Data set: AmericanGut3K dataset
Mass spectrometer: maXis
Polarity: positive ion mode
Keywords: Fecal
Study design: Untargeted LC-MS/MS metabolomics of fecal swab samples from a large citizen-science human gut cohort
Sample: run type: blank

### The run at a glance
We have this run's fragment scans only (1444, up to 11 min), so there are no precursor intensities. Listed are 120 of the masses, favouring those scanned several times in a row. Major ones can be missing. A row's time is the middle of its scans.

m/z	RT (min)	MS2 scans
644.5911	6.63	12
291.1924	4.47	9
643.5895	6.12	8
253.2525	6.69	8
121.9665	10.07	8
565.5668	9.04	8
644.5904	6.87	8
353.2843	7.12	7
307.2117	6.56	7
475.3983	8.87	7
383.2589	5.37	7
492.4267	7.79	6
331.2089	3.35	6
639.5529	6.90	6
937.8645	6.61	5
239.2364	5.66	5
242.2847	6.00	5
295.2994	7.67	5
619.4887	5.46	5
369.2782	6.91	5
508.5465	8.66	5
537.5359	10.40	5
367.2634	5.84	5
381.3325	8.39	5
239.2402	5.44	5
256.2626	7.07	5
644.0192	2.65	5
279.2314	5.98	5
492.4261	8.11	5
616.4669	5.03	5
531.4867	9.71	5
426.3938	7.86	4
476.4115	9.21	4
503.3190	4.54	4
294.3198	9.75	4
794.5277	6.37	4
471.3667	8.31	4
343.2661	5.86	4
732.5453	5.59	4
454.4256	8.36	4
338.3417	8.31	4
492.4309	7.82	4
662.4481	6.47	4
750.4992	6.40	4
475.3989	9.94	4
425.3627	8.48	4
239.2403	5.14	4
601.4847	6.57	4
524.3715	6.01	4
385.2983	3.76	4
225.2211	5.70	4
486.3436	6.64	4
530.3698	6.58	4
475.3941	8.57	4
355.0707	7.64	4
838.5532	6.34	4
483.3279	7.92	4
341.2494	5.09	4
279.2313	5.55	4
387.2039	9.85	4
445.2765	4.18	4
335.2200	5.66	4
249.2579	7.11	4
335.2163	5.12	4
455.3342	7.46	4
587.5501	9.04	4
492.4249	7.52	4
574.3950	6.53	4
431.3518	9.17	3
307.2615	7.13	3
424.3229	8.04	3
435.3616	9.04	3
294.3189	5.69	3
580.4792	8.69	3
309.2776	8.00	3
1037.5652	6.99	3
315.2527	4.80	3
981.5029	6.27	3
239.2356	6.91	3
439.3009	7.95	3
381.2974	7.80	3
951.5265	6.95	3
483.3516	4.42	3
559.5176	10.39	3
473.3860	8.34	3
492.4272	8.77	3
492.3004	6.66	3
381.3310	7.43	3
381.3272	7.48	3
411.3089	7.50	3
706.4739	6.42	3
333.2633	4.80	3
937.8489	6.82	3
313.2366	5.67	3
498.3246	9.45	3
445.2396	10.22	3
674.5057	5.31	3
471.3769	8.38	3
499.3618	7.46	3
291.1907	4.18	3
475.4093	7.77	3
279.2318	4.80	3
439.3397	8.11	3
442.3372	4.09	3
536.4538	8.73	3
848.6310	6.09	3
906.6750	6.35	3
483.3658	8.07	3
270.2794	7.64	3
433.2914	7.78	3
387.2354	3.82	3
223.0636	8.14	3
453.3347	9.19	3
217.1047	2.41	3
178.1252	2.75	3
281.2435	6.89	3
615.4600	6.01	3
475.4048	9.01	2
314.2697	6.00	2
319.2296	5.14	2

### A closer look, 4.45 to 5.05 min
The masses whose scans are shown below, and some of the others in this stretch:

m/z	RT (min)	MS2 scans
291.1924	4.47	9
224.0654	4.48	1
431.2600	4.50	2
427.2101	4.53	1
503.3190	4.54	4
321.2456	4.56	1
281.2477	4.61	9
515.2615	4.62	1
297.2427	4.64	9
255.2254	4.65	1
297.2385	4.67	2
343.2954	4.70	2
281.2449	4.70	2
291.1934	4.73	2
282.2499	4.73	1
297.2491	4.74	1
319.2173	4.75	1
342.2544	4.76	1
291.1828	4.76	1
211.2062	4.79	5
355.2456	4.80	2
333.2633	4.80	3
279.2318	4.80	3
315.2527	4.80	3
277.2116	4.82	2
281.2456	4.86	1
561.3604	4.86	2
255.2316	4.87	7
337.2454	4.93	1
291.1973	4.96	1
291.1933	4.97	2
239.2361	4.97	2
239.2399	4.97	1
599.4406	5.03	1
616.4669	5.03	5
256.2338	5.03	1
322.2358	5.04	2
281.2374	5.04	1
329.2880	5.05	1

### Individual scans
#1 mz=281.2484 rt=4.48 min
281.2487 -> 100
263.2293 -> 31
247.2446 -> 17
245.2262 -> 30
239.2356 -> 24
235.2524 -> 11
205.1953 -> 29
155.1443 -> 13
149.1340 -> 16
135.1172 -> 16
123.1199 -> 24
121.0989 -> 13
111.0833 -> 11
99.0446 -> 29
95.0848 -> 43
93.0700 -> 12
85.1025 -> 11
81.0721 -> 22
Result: Assigned product ions: 245.2262 C18H29+, 205.1953 C15H25+, 95.0848 C7H11+. Tentative composition C18H33O2+.

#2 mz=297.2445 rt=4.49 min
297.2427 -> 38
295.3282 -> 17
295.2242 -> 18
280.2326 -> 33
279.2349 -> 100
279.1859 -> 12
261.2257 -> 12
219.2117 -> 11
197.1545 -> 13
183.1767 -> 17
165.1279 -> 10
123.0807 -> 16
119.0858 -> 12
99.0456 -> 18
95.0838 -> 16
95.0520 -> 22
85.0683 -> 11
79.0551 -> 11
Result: Tentative composition C18H33O3+. This scan alone may not settle the call.

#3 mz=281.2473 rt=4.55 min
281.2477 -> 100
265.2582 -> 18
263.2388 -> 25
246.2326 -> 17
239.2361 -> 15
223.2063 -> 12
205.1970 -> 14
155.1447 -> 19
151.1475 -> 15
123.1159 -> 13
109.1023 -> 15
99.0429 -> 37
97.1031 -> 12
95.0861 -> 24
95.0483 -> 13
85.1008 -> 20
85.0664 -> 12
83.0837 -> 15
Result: Fragments: 239.2361 C16H31O+, 151.1475 C11H19+, 99.0429 C5H7O2+, 95.0861 C7H11+, 95.0483 C6H7O+, 85.1008 C6H13+. Ion formula C18H33O2+; adduct and structure open.

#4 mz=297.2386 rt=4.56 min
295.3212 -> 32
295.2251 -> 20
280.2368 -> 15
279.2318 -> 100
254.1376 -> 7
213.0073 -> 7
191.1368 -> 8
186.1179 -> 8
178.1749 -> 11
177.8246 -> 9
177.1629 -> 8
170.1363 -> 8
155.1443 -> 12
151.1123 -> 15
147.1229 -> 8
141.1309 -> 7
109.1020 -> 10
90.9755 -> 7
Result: Fragments with one fitting formula: 147.1229 C5H15N4O+.

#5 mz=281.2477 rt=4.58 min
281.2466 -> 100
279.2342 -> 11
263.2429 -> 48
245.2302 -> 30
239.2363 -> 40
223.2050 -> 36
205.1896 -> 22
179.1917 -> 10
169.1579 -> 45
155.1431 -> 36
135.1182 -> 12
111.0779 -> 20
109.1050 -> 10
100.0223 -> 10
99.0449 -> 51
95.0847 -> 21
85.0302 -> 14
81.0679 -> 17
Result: Fragments: 239.2363 C16H31O+, 169.1579 C11H21O+, 99.0449 C5H7O2+. Ion formula C18H33O2+; adduct and structure open.

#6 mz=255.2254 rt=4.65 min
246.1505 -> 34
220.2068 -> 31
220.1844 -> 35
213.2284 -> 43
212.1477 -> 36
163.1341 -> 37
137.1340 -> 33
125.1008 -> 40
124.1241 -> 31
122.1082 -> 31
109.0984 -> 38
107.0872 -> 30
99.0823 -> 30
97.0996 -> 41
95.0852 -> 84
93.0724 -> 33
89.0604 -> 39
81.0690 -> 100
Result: Unknown.

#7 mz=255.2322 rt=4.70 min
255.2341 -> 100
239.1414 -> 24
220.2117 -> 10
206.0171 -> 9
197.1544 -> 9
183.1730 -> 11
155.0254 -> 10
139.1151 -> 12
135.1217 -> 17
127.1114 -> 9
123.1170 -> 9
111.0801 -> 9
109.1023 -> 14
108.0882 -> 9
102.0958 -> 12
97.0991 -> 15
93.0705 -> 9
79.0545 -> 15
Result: Fragments with one fitting formula: 123.1170 C9H15+.

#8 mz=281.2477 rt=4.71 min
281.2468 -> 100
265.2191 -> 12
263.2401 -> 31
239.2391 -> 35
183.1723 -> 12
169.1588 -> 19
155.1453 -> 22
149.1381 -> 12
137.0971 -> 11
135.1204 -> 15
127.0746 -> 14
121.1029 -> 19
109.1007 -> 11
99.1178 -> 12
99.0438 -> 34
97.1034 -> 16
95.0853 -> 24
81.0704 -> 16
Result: Ion formula C18H33O2+; adduct and structure open. This scan alone may not settle the call.

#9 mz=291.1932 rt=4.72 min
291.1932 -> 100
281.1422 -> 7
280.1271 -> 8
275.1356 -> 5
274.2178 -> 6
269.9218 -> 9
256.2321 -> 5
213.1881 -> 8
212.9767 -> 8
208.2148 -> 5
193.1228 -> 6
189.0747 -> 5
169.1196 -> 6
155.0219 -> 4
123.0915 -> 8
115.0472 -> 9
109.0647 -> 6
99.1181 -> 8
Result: Tentative composition C18H27O3+. This scan alone may not settle the call.

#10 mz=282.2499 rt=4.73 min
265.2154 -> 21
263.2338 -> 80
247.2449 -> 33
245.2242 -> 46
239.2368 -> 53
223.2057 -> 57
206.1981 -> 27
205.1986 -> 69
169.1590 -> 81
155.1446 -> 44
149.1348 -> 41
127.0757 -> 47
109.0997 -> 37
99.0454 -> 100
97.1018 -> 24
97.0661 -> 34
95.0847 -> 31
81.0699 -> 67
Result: Tentative composition C18H33O2+. What was isolated is the M+1 isotope of that ion.

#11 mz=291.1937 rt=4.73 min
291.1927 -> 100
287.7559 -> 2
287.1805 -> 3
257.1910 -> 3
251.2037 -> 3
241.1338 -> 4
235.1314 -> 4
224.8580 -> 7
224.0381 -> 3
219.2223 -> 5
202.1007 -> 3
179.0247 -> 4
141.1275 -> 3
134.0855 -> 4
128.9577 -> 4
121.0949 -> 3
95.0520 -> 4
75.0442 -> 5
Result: Tentative composition C18H27O3+. This scan alone may not settle the call.

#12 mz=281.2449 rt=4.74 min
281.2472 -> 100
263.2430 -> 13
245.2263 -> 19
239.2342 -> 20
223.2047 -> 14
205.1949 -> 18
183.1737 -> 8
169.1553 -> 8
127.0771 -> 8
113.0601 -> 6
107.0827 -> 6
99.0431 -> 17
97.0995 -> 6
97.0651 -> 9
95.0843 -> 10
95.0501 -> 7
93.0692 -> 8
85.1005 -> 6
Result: Losses from the precursor: C2H2O to 239.2342. Fragments with one fitting formula: 93.0692 C7H9+, 85.1005 C6H13+.

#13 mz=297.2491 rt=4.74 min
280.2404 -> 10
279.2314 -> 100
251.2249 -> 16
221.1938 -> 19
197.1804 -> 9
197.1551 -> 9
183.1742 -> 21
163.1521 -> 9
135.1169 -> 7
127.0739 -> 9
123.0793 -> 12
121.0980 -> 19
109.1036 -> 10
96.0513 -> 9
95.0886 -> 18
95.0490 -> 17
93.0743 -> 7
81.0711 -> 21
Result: Not annotated.

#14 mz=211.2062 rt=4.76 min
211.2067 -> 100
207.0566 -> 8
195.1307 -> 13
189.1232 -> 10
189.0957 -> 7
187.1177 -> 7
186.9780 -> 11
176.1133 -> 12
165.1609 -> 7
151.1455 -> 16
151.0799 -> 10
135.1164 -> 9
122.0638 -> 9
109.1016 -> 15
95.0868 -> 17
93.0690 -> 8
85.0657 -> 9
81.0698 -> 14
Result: Peaks explained: 109.1016 C8H13+, 93.0690 C7H9+, 81.0698 C6H9+. Tentative composition C14H27O+.

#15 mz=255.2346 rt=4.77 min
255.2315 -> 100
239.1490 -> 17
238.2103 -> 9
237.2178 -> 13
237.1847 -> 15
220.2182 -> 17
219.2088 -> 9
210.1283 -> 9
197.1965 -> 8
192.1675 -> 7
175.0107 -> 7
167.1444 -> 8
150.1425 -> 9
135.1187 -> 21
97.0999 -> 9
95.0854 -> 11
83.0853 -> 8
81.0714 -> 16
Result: Unknown.

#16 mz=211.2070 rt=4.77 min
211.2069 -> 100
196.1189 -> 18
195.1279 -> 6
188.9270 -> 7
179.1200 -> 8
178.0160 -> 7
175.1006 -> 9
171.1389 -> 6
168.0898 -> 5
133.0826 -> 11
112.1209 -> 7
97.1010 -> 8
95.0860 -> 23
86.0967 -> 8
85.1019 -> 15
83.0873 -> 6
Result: Fragments with one fitting formula: 97.1010 C7H13+, 95.0860 C7H11+, 85.1019 C6H13+.

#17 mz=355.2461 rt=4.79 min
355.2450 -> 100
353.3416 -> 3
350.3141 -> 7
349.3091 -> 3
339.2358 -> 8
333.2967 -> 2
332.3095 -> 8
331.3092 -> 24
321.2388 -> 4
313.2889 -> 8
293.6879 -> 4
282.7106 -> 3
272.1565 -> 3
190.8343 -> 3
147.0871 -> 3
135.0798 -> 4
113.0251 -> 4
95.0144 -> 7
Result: Tentative composition C18H36NaO5+. This ion alone may not settle the call.

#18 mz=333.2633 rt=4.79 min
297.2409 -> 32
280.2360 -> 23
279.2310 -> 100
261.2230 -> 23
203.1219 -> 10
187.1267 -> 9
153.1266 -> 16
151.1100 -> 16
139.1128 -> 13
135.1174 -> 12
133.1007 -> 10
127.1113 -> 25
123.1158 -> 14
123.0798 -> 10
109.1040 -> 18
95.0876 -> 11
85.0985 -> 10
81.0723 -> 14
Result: Likely formula C18H36O5 ([M+H]+, ion C18H37O5+). This scan alone may not settle the call.
Candidates for C18H36O5 [M+H]+, with the chance of each:
Isophloionolic acid, O=C(O)CCCCCCCC(O)C(O)CCCCCCCCO, p=0.13
9,10,13-trihydroxystearic acid, CCCCCC(O)CCC(O)C(O)CCCCCCCC(=O)O, p=0.05
9,10,12-trihydroxyoctadecanoic acid, CCCCCCC(O)CC(O)C(O)CCCCCCCC(=O)O, p=0.04
other, p=0.78

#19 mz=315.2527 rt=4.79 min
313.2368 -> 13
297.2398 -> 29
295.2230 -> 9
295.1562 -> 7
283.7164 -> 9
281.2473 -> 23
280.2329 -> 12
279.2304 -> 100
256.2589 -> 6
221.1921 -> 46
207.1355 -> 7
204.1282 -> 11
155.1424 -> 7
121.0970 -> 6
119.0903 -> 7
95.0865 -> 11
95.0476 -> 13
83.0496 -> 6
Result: Assigned ions: 279.2304 C18H31O2+, 155.1424 C10H19O+, 83.0496 C5H7O+. Likely formula C18H34O4 ([M+H]+, ion C18H35O4+).

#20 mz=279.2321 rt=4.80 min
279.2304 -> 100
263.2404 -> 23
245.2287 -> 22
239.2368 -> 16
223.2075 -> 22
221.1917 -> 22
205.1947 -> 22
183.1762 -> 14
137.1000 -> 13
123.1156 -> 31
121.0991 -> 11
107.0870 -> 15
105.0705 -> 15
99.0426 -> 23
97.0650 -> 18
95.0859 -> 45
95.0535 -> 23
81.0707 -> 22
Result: Ion formula C18H31O2+; adduct and structure open. This scan alone may not settle the call.

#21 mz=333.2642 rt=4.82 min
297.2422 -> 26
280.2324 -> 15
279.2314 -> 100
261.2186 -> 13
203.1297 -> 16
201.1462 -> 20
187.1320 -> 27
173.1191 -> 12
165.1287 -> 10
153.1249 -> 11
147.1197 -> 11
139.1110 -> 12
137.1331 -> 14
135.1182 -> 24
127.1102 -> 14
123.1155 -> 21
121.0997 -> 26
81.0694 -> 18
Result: Ion formula C18H37O5+; adduct and structure open. This scan alone may not settle the call.
Candidates for C18H36O5 [M+H]+, with the chance of each:
Isophloionolic acid, O=C(O)CCCCCCCC(O)C(O)CCCCCCCCO, p=0.11
9,10,12-trihydroxyoctadecanoic acid, CCCCCCC(O)CC(O)C(O)CCCCCCCC(=O)O, p=0.04
9,10,13-trihydroxystearic acid, CCCCCC(O)CCC(O)C(O)CCCCCCCC(=O)O, p=0.03
other, p=0.82

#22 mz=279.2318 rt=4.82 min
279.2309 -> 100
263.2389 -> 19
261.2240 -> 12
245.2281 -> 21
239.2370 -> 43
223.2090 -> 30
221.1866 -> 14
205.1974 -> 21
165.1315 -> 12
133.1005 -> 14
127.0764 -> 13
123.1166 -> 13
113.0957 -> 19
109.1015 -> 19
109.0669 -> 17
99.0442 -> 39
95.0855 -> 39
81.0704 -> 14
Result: Assigned ions: 113.0957 C7H13O+, 109.1015 C8H13+, 99.0442 C5H7O2+, 95.0855 C7H11+. Ion formula C18H31O2+; adduct and structure open.

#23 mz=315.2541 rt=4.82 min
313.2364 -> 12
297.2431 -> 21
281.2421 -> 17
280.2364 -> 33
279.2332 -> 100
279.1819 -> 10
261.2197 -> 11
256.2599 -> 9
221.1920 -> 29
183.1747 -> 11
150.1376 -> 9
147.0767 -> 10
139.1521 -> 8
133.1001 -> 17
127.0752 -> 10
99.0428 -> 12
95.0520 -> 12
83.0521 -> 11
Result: Peaks explained: 297.2431 C18H33O3+, 183.1747 C12H23O+, 133.1001 C10H13+, 99.0428 C5H7O2+. Tentative composition C18H35O4+.

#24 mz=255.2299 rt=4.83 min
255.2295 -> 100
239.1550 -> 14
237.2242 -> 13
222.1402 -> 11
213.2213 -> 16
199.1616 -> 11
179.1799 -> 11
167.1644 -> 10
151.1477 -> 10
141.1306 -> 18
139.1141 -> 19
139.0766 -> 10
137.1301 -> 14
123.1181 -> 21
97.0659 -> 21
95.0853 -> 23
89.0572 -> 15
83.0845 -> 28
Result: Tentative composition C16H31O2+. This scan alone may not settle the call.

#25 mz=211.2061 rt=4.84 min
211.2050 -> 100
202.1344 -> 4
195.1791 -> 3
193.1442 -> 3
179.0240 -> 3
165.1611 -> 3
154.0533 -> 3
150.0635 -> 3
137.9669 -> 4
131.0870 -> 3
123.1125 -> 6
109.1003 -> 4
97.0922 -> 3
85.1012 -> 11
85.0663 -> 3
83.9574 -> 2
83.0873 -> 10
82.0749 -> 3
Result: Assigned ions: 109.1003 C8H13+, 85.1012 C6H13+. Tentative composition C14H27O+.

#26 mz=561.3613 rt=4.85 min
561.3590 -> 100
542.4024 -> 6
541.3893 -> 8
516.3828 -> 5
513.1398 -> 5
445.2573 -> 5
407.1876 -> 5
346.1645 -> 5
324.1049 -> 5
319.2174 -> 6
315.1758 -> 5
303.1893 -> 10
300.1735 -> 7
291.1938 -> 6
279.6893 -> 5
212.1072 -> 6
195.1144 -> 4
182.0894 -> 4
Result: Tentative composition C27H54NaO10+. This ion alone may not settle the call.

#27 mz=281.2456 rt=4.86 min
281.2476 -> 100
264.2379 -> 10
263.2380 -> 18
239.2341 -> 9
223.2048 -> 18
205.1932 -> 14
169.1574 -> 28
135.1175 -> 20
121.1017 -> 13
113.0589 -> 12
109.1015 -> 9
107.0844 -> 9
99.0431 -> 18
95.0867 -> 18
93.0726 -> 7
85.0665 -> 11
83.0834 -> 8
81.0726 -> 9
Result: Tentative composition C18H33O2+. This scan alone may not settle the call.

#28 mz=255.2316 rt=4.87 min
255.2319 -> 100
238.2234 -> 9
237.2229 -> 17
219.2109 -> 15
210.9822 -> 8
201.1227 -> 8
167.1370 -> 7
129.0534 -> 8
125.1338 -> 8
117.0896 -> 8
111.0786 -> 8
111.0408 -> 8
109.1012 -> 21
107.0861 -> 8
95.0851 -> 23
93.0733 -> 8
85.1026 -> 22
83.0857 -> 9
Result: Ion formula C16H31O2+; adduct and structure open. This scan alone may not settle the call.

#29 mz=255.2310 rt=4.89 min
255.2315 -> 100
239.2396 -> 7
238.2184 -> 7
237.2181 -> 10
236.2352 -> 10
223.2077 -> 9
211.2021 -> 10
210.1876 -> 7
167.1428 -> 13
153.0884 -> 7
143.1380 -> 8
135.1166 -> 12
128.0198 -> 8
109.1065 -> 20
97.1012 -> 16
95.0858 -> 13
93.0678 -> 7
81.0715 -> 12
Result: Fragments: 167.1428 C11H19O+, 97.1012 C7H13+, 95.0858 C7H11+. Tentative composition C16H31O2+.

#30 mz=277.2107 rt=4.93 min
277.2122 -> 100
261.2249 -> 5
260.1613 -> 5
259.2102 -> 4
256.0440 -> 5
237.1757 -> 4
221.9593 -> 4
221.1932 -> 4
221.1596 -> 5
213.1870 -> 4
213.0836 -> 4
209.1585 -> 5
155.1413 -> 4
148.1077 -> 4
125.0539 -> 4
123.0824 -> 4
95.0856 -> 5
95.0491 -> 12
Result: Not annotated.

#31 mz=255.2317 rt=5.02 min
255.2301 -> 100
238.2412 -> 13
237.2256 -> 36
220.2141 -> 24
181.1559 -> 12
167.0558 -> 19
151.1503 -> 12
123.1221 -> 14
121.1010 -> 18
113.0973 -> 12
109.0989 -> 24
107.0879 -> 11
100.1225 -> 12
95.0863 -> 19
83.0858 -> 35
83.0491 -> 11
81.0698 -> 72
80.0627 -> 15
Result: Assigned ions: 121.1010 C9H13+, 95.0863 C7H11+, 83.0858 C6H11+, 81.0698 C6H9+. Ion formula C16H31O2+; adduct and structure open.

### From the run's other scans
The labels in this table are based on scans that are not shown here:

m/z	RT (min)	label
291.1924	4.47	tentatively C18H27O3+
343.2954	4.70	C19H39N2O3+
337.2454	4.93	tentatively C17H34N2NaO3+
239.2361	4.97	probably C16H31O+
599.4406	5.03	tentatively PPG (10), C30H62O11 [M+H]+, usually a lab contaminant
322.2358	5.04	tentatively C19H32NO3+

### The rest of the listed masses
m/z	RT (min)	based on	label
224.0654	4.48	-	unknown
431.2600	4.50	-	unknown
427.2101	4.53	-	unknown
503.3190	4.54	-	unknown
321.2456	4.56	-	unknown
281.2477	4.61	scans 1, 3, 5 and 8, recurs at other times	tentatively C18H33O2+ (perhaps background, or a peak's tail)
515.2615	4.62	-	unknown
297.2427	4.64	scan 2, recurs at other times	tentatively C18H33O3+ (perhaps background, or a peak's tail)
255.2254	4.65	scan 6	unknown
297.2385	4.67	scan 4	unknown
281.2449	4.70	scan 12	unknown
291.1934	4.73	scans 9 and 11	tentatively C18H27O3+
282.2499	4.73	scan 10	perhaps an isotope peak of C18H33O2+
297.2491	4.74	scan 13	unknown
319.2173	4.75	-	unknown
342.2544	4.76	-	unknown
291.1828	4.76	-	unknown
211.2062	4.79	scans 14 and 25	tentatively C14H27O+
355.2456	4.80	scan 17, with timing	probably [M+Na]+ of the molecule that gives 333.2633 (C18H36O5)
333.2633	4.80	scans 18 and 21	probably C18H36O5 [M+H]+
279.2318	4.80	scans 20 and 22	probably C18H31O2+
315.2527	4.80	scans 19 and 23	probably C18H34O4 [M+H]+
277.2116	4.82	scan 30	unknown
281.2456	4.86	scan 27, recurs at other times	tentatively C18H33O2+ (perhaps background, or a peak's tail)
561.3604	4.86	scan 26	tentatively C27H54NaO10+
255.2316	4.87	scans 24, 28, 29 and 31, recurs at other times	tentatively C16H31O2+ (perhaps background, or a peak's tail)
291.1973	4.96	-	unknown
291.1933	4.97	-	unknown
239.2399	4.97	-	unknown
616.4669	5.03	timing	probably [M+NH4]+ of the molecule that gives 599.4406 (tentatively PPG (10)), usually a lab contaminant
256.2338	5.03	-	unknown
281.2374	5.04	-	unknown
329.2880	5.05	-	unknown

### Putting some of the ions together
- At 4.80 min, 2 masses probably come from one molecule, C18H36O5: 333.2633 [M+H]+ and 355.2456 [M+Na]+.
- At 5.03 min, 2 masses probably come from one molecule, tentatively PPG (10) (C30H62O11), usually a lab contaminant: 599.4406 [M+H]+ and 616.4669 [M+NH4]+.